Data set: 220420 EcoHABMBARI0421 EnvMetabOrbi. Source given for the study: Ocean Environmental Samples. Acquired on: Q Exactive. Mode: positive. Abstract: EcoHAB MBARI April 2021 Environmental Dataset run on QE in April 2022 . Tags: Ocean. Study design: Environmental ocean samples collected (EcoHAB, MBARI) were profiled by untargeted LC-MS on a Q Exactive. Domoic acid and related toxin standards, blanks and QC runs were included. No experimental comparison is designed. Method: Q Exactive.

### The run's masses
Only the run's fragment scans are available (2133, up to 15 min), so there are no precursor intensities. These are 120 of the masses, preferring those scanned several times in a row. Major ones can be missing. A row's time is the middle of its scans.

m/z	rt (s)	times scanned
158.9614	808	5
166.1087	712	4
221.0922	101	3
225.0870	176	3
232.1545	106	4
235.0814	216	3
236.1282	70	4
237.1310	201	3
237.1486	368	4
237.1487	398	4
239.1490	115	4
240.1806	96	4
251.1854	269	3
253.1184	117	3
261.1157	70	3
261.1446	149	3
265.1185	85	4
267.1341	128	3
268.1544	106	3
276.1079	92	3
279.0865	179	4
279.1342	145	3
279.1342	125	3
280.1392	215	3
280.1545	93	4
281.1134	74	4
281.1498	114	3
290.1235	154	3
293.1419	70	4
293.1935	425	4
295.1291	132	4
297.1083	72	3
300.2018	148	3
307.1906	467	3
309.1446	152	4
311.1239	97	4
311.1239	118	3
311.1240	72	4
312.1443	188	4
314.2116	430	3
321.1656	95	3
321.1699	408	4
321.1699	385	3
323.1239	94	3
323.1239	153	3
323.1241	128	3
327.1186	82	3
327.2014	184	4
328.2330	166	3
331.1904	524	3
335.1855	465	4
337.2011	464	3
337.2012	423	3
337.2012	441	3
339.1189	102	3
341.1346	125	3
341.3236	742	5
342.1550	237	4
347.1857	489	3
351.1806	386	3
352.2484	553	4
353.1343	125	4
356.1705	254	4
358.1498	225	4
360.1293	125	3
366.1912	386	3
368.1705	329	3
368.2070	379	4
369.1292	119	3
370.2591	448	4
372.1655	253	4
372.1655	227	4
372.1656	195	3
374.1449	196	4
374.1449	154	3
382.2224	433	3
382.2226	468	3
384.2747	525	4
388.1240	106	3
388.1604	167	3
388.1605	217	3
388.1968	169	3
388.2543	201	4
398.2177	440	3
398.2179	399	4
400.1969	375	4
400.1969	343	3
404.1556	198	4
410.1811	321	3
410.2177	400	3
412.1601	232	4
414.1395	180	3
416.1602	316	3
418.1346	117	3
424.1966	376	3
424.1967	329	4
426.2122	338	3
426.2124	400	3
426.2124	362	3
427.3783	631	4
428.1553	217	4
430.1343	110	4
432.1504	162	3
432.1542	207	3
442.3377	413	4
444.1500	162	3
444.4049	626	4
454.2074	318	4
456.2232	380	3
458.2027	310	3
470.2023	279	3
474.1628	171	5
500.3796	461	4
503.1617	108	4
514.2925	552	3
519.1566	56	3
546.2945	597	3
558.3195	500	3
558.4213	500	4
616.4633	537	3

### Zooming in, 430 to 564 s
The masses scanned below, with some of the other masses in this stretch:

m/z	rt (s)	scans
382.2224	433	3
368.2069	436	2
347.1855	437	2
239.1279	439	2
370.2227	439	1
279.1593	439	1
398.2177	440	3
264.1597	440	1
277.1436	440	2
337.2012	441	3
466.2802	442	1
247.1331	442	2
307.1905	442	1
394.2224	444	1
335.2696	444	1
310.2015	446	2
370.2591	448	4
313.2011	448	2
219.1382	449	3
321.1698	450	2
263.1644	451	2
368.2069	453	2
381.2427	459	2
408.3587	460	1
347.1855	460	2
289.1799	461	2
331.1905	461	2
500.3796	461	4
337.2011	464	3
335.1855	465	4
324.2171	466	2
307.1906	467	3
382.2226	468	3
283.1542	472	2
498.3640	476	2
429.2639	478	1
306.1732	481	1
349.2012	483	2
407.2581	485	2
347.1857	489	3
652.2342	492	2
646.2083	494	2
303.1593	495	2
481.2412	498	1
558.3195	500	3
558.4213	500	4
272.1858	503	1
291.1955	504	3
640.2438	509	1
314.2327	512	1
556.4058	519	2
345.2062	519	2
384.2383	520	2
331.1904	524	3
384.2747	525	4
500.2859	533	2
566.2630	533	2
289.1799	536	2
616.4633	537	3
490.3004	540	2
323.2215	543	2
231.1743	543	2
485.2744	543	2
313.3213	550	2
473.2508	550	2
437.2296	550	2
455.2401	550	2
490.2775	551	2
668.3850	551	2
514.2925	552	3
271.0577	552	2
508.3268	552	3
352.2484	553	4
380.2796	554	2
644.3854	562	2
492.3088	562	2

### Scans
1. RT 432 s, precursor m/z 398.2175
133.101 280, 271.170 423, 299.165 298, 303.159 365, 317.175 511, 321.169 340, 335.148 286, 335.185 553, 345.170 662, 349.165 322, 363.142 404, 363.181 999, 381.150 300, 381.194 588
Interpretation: C20H32NO7+; most likely C20H28O7 as [M+NH4]+. No structure assigned. Confidence 0.96.
Peaks:
- 133.101 C10H13+
- 271.170 C18H23O2+
- 299.165 C19H23O3+
- 303.159 C18H23O4+
- 317.175 C19H25O4+
- 321.169 C18H25O5+ (C2H7NO2 lost)
- 335.185 C19H27O5+ (CH5NO2 lost)
- 345.170 C20H25O5+ (2 H2O + NH3 lost)
- 349.165 C19H25O6+
- 363.181 C20H27O6+ (H2O + NH3 lost)

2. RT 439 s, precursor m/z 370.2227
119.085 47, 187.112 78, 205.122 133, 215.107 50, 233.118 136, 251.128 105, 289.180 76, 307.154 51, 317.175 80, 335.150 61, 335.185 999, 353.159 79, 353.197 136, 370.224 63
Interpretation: C19H32NO6+; most likely C19H28O6 as [M+NH4]+. No structure assigned. Confidence 0.95.
Peaks:
- 119.085 C9H11+
- 187.112 C13H15O+
- 205.122 C13H17O2+
- 251.128 C14H19O4+
- 289.180 C18H25O3+
- 307.154 C17H23O5+
- 317.175 C19H25O4+ (2 H2O + NH3 lost)
- 335.185 C19H27O5+ (H2O + NH3 lost)
- 353.197 C19H29O6+ (NH3 lost)
- 370.224 precursor

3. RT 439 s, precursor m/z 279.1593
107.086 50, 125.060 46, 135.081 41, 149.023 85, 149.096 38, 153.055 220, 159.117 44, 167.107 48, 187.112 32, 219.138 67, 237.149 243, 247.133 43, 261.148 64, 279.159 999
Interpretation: The ion is C16H23O4+. Confidence 1.00.
Peaks:
- 107.086 C8H11+
- 125.060 C7H9O2+
- 135.081 C9H11O+
- 149.023 C8H5O3+
- 149.096 C10H13O+
- 153.055 C8H9O3+
- 159.117 C12H15+
- 167.107 C10H15O2+
- 187.112 C13H15O+ (C3H8O3 lost)
- 219.138 C14H19O2+ (C2H4O2 lost)
- 237.149 C14H21O3+ (C2H2O lost)
- 247.133 C15H19O3+ (CH4O lost)
- 261.148 C16H21O3+ (H2O lost)
- 279.159 precursor

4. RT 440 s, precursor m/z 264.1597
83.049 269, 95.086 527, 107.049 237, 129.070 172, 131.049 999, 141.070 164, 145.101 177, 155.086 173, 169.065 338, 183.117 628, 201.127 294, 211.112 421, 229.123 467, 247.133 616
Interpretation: C15H22NO3+; most likely C15H18O3 as [M+NH4]+. No structure assigned. Confidence 0.97.
Peaks:
- 83.049 C5H7O+
- 95.086 C7H11+
- 107.049 C7H7O+
- 129.070 C10H9+
- 131.049 C9H7O+
- 141.070 C11H9+
- 145.101 C11H13+
- 155.086 C12H11+
- 169.065 C12H9O+
- 183.117 C14H15+
- 201.127 C14H17O+ (CH5NO2 lost)
- 211.112 C15H15O+ (2 H2O + NH3 lost)
- 229.123 C15H17O2+ (H2O + NH3 lost)
- 247.133 C15H19O3+ (NH3 lost)

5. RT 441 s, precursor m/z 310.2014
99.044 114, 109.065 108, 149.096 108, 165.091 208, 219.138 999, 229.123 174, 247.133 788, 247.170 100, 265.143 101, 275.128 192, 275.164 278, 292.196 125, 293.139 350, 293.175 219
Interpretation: C17H28NO4+; most likely C17H24O4 as [M+NH4]+. No structure assigned. Confidence 0.98.
Peaks:
- 99.044 C5H7O2+
- 109.065 C7H9O+
- 149.096 C10H13O+
- 165.091 C10H13O2+
- 219.138 C14H19O2+ (C3H9NO2 lost)
- 229.123 C15H17O2+
- 247.133 C15H19O3+
- 247.170 C16H23O2+ (CH5NO2 lost)
- 265.143 C15H21O4+ (C2H7N lost)
- 275.164 C17H23O3+ (H2O + NH3 lost)
- 293.175 C17H25O4+ (NH3 lost)

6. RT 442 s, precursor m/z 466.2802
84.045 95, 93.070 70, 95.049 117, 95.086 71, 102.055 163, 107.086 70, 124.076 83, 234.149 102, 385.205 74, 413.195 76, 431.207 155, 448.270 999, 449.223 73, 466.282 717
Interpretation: The ion is C25H40NO7+. Confidence 1.00.
Peaks:
- 84.045 C4H6NO+
- 93.070 C7H9+
- 95.049 C6H7O+
- 95.086 C7H11+
- 102.055 C4H8NO2+
- 107.086 C8H11+
- 124.076 C7H10NO+
- 234.149 C14H20NO2+
- 448.270 C25H38NO6+ (H2O lost)
- 466.282 precursor

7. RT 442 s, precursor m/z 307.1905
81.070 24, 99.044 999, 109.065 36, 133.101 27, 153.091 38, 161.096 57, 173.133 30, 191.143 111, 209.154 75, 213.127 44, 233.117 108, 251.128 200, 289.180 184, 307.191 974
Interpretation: The ion is C18H27O4+. Confidence 0.99.
Peaks:
- 99.044 C5H7O2+
- 161.096 C11H13O+
- 191.143 C13H19O+
- 209.154 C13H21O2+ (C5H6O2 lost)
- 213.127 C15H17O+
- 233.117 C14H17O3+ (C4H10O lost)
- 251.128 C14H19O4+ (C4H8 lost)
- 289.180 C18H25O3+ (H2O lost)
- 307.191 precursor

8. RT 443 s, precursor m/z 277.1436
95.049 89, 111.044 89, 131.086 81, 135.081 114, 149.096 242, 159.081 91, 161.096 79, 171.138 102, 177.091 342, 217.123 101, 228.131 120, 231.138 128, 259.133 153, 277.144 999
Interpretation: The ion is C16H21O4+. Confidence 0.99.
Peaks:
- 95.049 C6H7O+
- 111.044 C6H7O2+
- 131.086 C10H11+
- 135.081 C9H11O+
- 149.096 C10H13O+
- 159.081 C11H11O+
- 161.096 C11H13O+
- 177.091 C11H13O2+
- 217.123 C14H17O2+ (C2H4O2 lost)
- 231.138 C15H19O2+ (CH2O2 lost)
- 259.133 C16H19O3+ (H2O lost)
- 277.144 precursor

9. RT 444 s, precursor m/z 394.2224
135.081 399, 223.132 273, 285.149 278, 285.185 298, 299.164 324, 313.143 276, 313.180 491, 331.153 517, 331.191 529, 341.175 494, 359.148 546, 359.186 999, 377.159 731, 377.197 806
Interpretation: C21H32NO6+; most likely C21H28O6 as [M+NH4]+. No structure assigned. Confidence 0.94.
Peaks:
- 135.081 C9H11O+
- 285.149 C18H21O3+
- 285.185 C19H25O2+
- 299.164 C19H23O3+
- 313.143 C19H21O4+
- 313.180 C20H25O3+
- 331.153 C19H23O5+
- 331.191 C20H27O4+ (CH5NO2 lost)
- 341.175 C21H25O4+ (2 H2O + NH3 lost)
- 359.186 C21H27O5+ (H2O + NH3 lost)
- 377.197 C21H29O6+ (NH3 lost)

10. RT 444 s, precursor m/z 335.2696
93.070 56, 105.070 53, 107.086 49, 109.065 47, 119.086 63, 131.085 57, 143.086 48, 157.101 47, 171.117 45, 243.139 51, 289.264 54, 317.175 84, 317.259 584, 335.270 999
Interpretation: The ion is C20H35N2O2+. Confidence 0.97.
Peaks:
- 93.070 C7H9+
- 105.070 C8H9+
- 107.086 C8H11+
- 109.065 C7H9O+
- 119.086 C9H11+
- 131.085 C10H11+
- 143.086 C11H11+
- 157.101 C12H13+
- 171.117 C13H15+
- 289.264 C19H33N2+ (CH2O2 lost)
- 317.259 C20H33N2O+ (H2O lost)
- 335.270 precursor

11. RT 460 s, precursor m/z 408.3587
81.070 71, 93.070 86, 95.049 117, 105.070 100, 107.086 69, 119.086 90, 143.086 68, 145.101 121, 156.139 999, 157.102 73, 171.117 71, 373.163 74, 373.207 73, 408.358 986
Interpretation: C24H46N3O2+ fits the precursor's mass; [M+H]+ of C24H45N3O2. Structure not assigned.
Peaks:
- 81.070 C6H9+
- 93.070 C7H9+
- 95.049 C6H7O+
- 105.070 C8H9+
- 107.086 C8H11+
- 119.086 C9H11+
- 143.086 C11H11+
- 145.101 C11H13+
- 156.139 C9H18NO+
- 157.102 C12H13+
- 171.117 C13H15+
- 408.358 precursor

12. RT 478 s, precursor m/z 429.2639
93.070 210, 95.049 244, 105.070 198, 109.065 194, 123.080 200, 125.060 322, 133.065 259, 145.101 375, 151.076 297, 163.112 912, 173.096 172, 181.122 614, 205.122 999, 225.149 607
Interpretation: Tentative composition C26H37O5+. Confidence 0.65.
Peaks:
- 93.070 C7H9+
- 95.049 C6H7O+
- 105.070 C8H9+
- 109.065 C7H9O+
- 123.080 C8H11O+
- 125.060 C7H9O2+
- 133.065 C9H9O+
- 145.101 C11H13+
- 151.076 C9H11O2+
- 163.112 C11H15O+
- 173.096 C12H13O+
- 181.122 C11H17O2+
- 205.122 C13H17O2+
- 225.149 C13H21O3+

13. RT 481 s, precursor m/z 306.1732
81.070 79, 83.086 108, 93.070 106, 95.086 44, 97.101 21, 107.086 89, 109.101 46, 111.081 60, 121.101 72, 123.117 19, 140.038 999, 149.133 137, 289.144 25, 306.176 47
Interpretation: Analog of FA 11:1 amide of taurine; mass difference +14.0157, +CH2. Likely C14H27NO4S, observed as [M+H]+. Likely change: one more CH2 (methylated form or homolog). The scaffold is a hypothesis.
Peaks:
- 81.070 C6H9+
- 83.086 C6H11+
- 93.070 C7H9+
- 95.086 C7H11+
- 97.101 C7H13+
- 107.086 C8H11+
- 109.101 C8H13+
- 111.081 C7H11O+
- 121.101 C9H13+
- 123.117 C9H15+
- 140.038 C3H10NO3S+
- 149.133 C11H17+
- 306.176 precursor

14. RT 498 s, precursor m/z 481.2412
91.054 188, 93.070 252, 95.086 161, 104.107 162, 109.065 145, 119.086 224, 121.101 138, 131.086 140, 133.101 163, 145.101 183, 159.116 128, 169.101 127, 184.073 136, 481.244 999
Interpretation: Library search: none. No formula scored well. By mass alone: 169.101 C13H13+, 145.101 C11H13+, 133.101 C10H13+, 131.086 C10H11+, 121.101 C9H13+, 119.086 C9H11+, 109.065 C7H9O+, 104.107 C5H14NO+, 95.086 C7H11+, 93.070 C7H9+, 91.054 C7H7+.

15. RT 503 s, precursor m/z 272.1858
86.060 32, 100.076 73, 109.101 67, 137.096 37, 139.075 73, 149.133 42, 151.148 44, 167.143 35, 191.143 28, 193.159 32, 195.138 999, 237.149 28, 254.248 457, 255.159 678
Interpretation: C14H26NO4+; most likely C14H22O4 as [M+NH4]+. No structure assigned. Confidence 0.95.
Peaks:
- 109.101 C8H13+
- 139.075 C8H11O2+
- 149.133 C11H17+
- 151.148 C11H19+
- 195.138 C12H19O2+ (C2H7NO2 lost)
- 255.159 C14H23O4+ (NH3 lost)
Chance of each structure for C14H22O4 [M+NH4]+:
- CCC1(C(C)C)OC(=O)C(=C(C)OC(C)=O)C1C: 0.16
- CC(C)(C)CC(C)(C)C1=CC(=O)OC1CC(=O)O: 0.06
- CCC1(CC)OC(=O)C(=C(C)OC(C)=O)C1(C)C: 0.05
- something else: 0.73

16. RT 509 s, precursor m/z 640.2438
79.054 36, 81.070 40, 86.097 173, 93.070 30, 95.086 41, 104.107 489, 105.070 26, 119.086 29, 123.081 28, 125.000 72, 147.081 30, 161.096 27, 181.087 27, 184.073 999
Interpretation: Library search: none. No formula scored well. By mass alone: 104.107 C5H14NO+, 86.097 C5H12N+.

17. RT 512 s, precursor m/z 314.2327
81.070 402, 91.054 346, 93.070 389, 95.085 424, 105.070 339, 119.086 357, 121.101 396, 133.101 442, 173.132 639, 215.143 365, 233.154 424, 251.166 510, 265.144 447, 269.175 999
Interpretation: C17H32NO4+; most likely C17H28O4 as [M+NH4]+. No structure assigned. Confidence 0.94.
Peaks:
- 81.070 C6H9+
- 91.054 C7H7+
- 93.070 C7H9+
- 95.085 C7H11+
- 105.070 C8H9+
- 119.086 C9H11+
- 121.101 C9H13+
- 133.101 C10H13+
- 215.143 C15H19O+
- 233.154 C15H21O2+
- 269.175 C15H25O4+ (C2H7N lost)

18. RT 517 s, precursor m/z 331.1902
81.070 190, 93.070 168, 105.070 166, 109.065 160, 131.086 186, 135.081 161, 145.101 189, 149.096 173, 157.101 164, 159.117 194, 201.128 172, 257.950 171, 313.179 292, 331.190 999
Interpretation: Level 3: related to the [M+H]+ ion of 5-[2-(furan-3-yl)ethyl]-8a-(hydroxymethyl)-5,6-dimethyl-3,4,4a,6,7,8-hexahydronaphthalene-1-carboxylic acid, CC1CCC2(CO)C(C(=O)O)=CCCC2C1(C)CCc1ccoc1, with -H2 (-2.0157 Da). Ion C20H27O4+, neutral C20H26O4. The formula is firmer than the structure.
Peaks:
- 81.070 C6H9+
- 93.070 C7H9+
- 105.070 C8H9+
- 131.086 C10H11+
- 135.081 C9H11O+
- 145.101 C11H13+
- 149.096 C10H13O+
- 157.101 C12H13+
- 159.117 C12H15+
- 313.179 C20H25O3+ (H2O lost)
- 331.190 precursor

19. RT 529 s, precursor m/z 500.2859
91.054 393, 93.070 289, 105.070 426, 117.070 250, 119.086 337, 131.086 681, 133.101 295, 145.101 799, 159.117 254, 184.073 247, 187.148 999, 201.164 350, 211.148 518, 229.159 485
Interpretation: C25H42NO9+; most likely C25H38O9 as [M+NH4]+. No structure assigned. Confidence 0.98.
Peaks:
- 91.054 C7H7+
- 93.070 C7H9+
- 105.070 C8H9+
- 117.070 C9H9+
- 119.086 C9H11+
- 131.086 C10H11+
- 133.101 C10H13+
- 145.101 C11H13+
- 159.117 C12H15+
- 187.148 C14H19+
- 201.164 C15H21+
- 211.148 C16H19+
- 229.159 C16H21O+

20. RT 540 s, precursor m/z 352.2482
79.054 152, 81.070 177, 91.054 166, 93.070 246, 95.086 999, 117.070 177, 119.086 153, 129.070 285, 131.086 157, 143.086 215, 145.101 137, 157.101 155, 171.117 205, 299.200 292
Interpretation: Level 3: related to the [M+NH4]+ ion of Iloprost, CC#CCC(C)C(O)C=CC1C(O)CC2CC(=CCCCC(=O)O)CC21, with -C2H2 (-26.0157 Da). That gives C20H30O4 ([M+NH4]+). The link is tentative.
Peaks:
- 79.054 C6H7+
- 81.070 C6H9+
- 91.054 C7H7+
- 93.070 C7H9+
- 95.086 C7H11+
- 117.070 C9H9+
- 119.086 C9H11+
- 129.070 C10H9+
- 131.086 C10H11+
- 143.086 C11H11+
- 145.101 C11H13+
- 157.101 C12H13+
- 171.117 C13H15+
- 299.200 C20H27O2+ (2 H2O + NH3 lost)

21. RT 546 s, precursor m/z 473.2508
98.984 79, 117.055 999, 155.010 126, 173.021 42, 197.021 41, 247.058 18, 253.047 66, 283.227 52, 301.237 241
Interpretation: Tentatively the lipid LPG 14:0;O (C20H41O10P, [M+H]+). Confidence 0.66.
Peaks:
- 98.984 H4O4P+
- 117.055 C5H9O3+
- 155.010 C3H8O5P+
- 173.021 C3H10O6P+
- 197.021 C5H10O6P+
- 253.047 C8H14O7P+
- 283.227 C17H31O3+
- 301.237 C17H33O4+

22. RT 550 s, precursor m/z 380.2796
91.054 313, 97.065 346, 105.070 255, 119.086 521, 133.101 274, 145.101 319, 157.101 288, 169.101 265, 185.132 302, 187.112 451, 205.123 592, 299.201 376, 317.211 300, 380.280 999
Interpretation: The ion is C22H38NO4+. Confidence 1.00.
Peaks:
- 91.054 C7H7+
- 97.065 C6H9O+
- 105.070 C8H9+
- 119.086 C9H11+
- 133.101 C10H13+
- 145.101 C11H13+
- 157.101 C12H13+
- 169.101 C13H13+
- 185.132 C14H17+
- 187.112 C13H15O+
- 205.123 C13H17O2+
- 299.201 C20H27O2+
- 317.211 C20H29O3+
- 380.280 precursor

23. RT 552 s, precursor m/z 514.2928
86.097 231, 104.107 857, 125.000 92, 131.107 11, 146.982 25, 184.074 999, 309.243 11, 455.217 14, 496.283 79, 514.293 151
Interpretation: Likely the lipid LPC 18:5 (C26H44NO7P, [M+H]+). Confidence 0.74.
Peaks:
- 86.097 C5H12N+
- 104.107 C5H14NO+
- 125.000 C2H6O4P+
- 184.074 C5H15NO4P+
- 496.283 C26H43NO6P+ (H2O lost)
- 514.293 precursor

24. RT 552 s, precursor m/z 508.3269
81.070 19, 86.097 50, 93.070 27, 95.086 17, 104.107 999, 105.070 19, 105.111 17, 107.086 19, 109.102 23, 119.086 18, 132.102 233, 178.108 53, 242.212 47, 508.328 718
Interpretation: [M+H]+ of C28H45NO7; a weak lead is CCC=CCC=CCC=CCC=CCC=CCC(=O)OCC(O)COC(OCC[N+](C)(C)C)C(=O)[O-] or something close to it. Confidence 0.69.
Peaks:
- 86.097 C5H12N+
- 104.107 C5H14NO+
- 132.102 C6H14NO2+
- 178.108 C7H16NO4+
- 242.212 C14H28NO2+
- 508.328 precursor

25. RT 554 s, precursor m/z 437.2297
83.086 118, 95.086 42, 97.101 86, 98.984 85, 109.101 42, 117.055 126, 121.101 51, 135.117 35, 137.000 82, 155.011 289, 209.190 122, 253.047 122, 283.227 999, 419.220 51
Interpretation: Tentative composition C20H38O8P+. Confidence 0.55.
Peaks:
- 83.086 C6H11+
- 95.086 C7H11+
- 97.101 C7H13+
- 98.984 H4O4P+
- 109.101 C8H13+
- 117.055 C5H9O3+
- 121.101 C9H13+
- 137.000 C3H6O4P+
- 155.011 C3H8O5P+
- 209.190 C14H25O+
- 253.047 C8H14O7P+
- 283.227 C17H31O3+
- 419.220 C20H36O7P+ (H2O lost)

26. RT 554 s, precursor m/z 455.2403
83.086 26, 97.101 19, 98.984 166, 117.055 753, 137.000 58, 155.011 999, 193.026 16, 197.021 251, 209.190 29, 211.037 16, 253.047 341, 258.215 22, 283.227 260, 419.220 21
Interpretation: Appears at about the same time as scan 21, and together they fit one molecule, C20H41O10P, as [M+H]+ there and [M+H-H2O]+ here. Going by this scan only: Likely the lipid LPG 14:1 (C20H39O9P, [M+H]+). Confidence 0.83.
Peaks:
- 98.984 H4O4P+
- 117.055 C5H9O3+
- 137.000 C3H6O4P+
- 155.011 C3H8O5P+
- 197.021 C5H10O6P+
- 253.047 C8H14O7P+
- 283.227 C17H31O3+

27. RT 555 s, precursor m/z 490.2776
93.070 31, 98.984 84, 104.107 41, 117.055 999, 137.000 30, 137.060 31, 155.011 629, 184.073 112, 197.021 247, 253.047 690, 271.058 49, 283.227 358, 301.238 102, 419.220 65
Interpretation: Comes out with scan 21, and together they fit one molecule, C20H41O10P, as [M+H]+ there and [M+NH4]+ here. The ion is then C20H45NO10P+.
Peaks:
- 98.984 H4O4P+
- 117.055 C5H9O3+
- 155.011 C3H8O5P+
- 184.073 C5H15NO4P+
- 197.021 C5H10O6P+
- 253.047 C8H14O7P+
- 283.227 C17H31O3+
- 301.238 C17H33O4+
- 419.220 C20H36O7P+

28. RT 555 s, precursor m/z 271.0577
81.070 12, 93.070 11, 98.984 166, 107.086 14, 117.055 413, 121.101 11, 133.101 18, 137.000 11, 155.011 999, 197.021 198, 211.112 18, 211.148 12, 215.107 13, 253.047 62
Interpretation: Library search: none. Tentative formulas, best first: C8H16O8P+ 0.77; C13H12NaO5+ 0.20. Top candidate: [M+H]+ of C8H15O8P. If C8H16O8P+: assigned ions: 253.047 C8H14O7P+, 197.021 C5H10O6P+, 155.011 C3H8O5P+, 117.055 C5H9O3+, 98.984 H4O4P+.

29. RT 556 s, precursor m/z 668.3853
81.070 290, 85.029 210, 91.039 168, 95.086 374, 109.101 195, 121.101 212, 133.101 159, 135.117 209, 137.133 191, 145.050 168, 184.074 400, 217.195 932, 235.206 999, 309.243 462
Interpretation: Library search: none. Tentative formulas, best first: C31H58NO14+ 0.83. If C31H58NO14+: peaks explained: 309.243 C19H33O3+, 235.206 C16H27O+, 217.195 C16H25+, 145.050 C6H9O4+, 137.133 C10H17+, 135.117 C10H15+, 133.101 C10H13+, 121.101 C9H13+, 109.101 C8H13+, 95.086 C7H11+, 91.039 C3H7O3+, 85.029 C4H5O2+, 81.070 C6H9+.

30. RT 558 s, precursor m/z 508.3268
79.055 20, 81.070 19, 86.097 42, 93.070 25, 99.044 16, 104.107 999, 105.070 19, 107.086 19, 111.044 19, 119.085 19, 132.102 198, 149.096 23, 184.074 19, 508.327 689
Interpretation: [M+H]+ of C28H45NO7; a weak lead is CCC=CCC=CCC=CCC=CCC=CCC(=O)OCC(O)COC(OCC[N+](C)(C)C)C(=O)[O-] or something close to it. Confidence 0.69.
Peaks:
- 86.097 C5H12N+
- 104.107 C5H14NO+
- 132.102 C6H14NO2+
- 508.327 precursor

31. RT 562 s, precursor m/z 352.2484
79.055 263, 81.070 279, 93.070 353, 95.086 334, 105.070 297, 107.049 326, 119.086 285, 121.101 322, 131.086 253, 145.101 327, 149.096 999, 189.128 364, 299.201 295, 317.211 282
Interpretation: Tentatively the lipid FA 20:5;O2 (C20H30O4, [M+NH4]+). Confidence 0.53.
Peaks:
- 79.055 C6H7+
- 81.070 C6H9+
- 93.070 C7H9+
- 95.086 C7H11+
- 105.070 C8H9+
- 107.049 C7H7O+
- 119.086 C9H11+
- 121.101 C9H13+
- 131.086 C10H11+
- 145.101 C11H13+
- 149.096 C10H13O+
- 189.128 C13H17O+
- 299.201 C20H27O2+ (2 H2O + NH3 lost)
- 317.211 C20H29O3+ (H2O + NH3 lost)

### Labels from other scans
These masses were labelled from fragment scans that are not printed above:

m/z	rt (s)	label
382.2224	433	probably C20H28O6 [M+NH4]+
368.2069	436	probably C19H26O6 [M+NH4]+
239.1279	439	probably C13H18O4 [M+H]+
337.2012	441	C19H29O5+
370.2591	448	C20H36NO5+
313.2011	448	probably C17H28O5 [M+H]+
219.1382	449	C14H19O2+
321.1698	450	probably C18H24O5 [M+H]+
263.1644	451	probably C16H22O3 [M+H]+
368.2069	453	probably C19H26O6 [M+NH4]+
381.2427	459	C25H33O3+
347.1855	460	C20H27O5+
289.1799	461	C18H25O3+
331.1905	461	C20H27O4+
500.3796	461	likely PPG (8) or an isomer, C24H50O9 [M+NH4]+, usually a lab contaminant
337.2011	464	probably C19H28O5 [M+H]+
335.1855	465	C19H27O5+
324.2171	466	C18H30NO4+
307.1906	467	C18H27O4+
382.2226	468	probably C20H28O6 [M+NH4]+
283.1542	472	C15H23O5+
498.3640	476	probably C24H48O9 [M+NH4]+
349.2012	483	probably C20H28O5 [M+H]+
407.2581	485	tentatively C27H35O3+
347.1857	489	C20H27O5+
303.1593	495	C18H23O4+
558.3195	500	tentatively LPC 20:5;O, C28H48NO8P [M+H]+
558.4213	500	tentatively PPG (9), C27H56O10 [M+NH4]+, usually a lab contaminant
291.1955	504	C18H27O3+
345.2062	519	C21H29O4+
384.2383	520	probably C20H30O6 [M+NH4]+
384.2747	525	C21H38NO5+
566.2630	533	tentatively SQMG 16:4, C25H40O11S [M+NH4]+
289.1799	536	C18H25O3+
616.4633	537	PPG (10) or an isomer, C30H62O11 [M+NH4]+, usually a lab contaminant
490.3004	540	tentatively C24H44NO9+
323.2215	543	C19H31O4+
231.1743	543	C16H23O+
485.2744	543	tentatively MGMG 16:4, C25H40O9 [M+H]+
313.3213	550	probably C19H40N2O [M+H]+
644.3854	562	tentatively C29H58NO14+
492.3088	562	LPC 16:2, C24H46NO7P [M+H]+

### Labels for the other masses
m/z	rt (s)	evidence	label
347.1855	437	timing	probably [M+H-H2O]+ of the molecule that gives 382.2224 (C20H28O6)
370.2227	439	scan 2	probably C19H28O6 [M+NH4]+
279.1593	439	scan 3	C16H23O4+
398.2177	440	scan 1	probably C20H28O7 [M+NH4]+
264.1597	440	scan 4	probably C15H18O3 [M+NH4]+
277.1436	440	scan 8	C16H21O4+
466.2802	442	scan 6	C25H40NO7+
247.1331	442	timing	probably [M+H]+ of the molecule that gives 264.1597 (C15H18O3)
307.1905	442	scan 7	C18H27O4+
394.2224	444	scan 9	probably C21H28O6 [M+NH4]+
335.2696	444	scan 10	C20H35N2O2+
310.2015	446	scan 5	probably C17H24O4 [M+NH4]+
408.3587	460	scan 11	probably C24H45N3O2 [M+H]+
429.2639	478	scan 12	tentatively C26H37O5+
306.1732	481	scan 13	probably C14H27NO4S [M+H]+
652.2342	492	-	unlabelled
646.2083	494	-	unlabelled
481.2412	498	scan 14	unlabelled
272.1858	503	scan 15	probably C14H22O4 [M+NH4]+
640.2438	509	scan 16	unlabelled
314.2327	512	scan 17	probably C17H28O4 [M+NH4]+
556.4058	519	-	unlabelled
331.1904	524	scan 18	probably C20H26O4 [M+H]+
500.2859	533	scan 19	probably C25H38O9 [M+NH4]+
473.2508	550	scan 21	tentatively LPG 14:0;O, C20H41O10P [M+H]+
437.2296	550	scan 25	tentatively C20H38O8P+
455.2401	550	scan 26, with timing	likely LPG 14:1, C20H39O9P [M+H]+, though it may just be [M+H-H2O]+ of the molecule that gives 473.2508 (tentatively LPG 14:0;O)
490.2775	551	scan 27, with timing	probably [M+NH4]+ of the molecule that gives 473.2508 (tentatively LPG 14:0;O)
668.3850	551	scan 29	unlabelled
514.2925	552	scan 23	likely LPC 18:5, C26H44NO7P [M+H]+
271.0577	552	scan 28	unlabelled
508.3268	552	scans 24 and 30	tentatively CCC=CCC=CCC=CCC=CCC=CCC(=O)OCC(O)COC(OCC[N+](C)(C)C)C(=O)[O-] or an isomer, C28H45NO7 [M+H]+
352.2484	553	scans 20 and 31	tentatively FA 20:5;O2, C20H30O4 [M+NH4]+
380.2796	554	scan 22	C22H38NO4+

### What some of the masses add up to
- At 433 s, 2 masses probably come from one molecule, C20H28O6: 382.2224 [M+NH4]+ and 347.1855 [M+H-H2O]+.
- At 440 s, 2 masses probably come from one molecule, C15H18O3: 264.1597 [M+NH4]+ and 247.1331 [M+H]+.
- At 550 s, 2 masses probably come from one molecule, tentatively LPG 14:0;O (C20H41O10P): 473.2508 [M+H]+ and 490.2775 [M+NH4]+.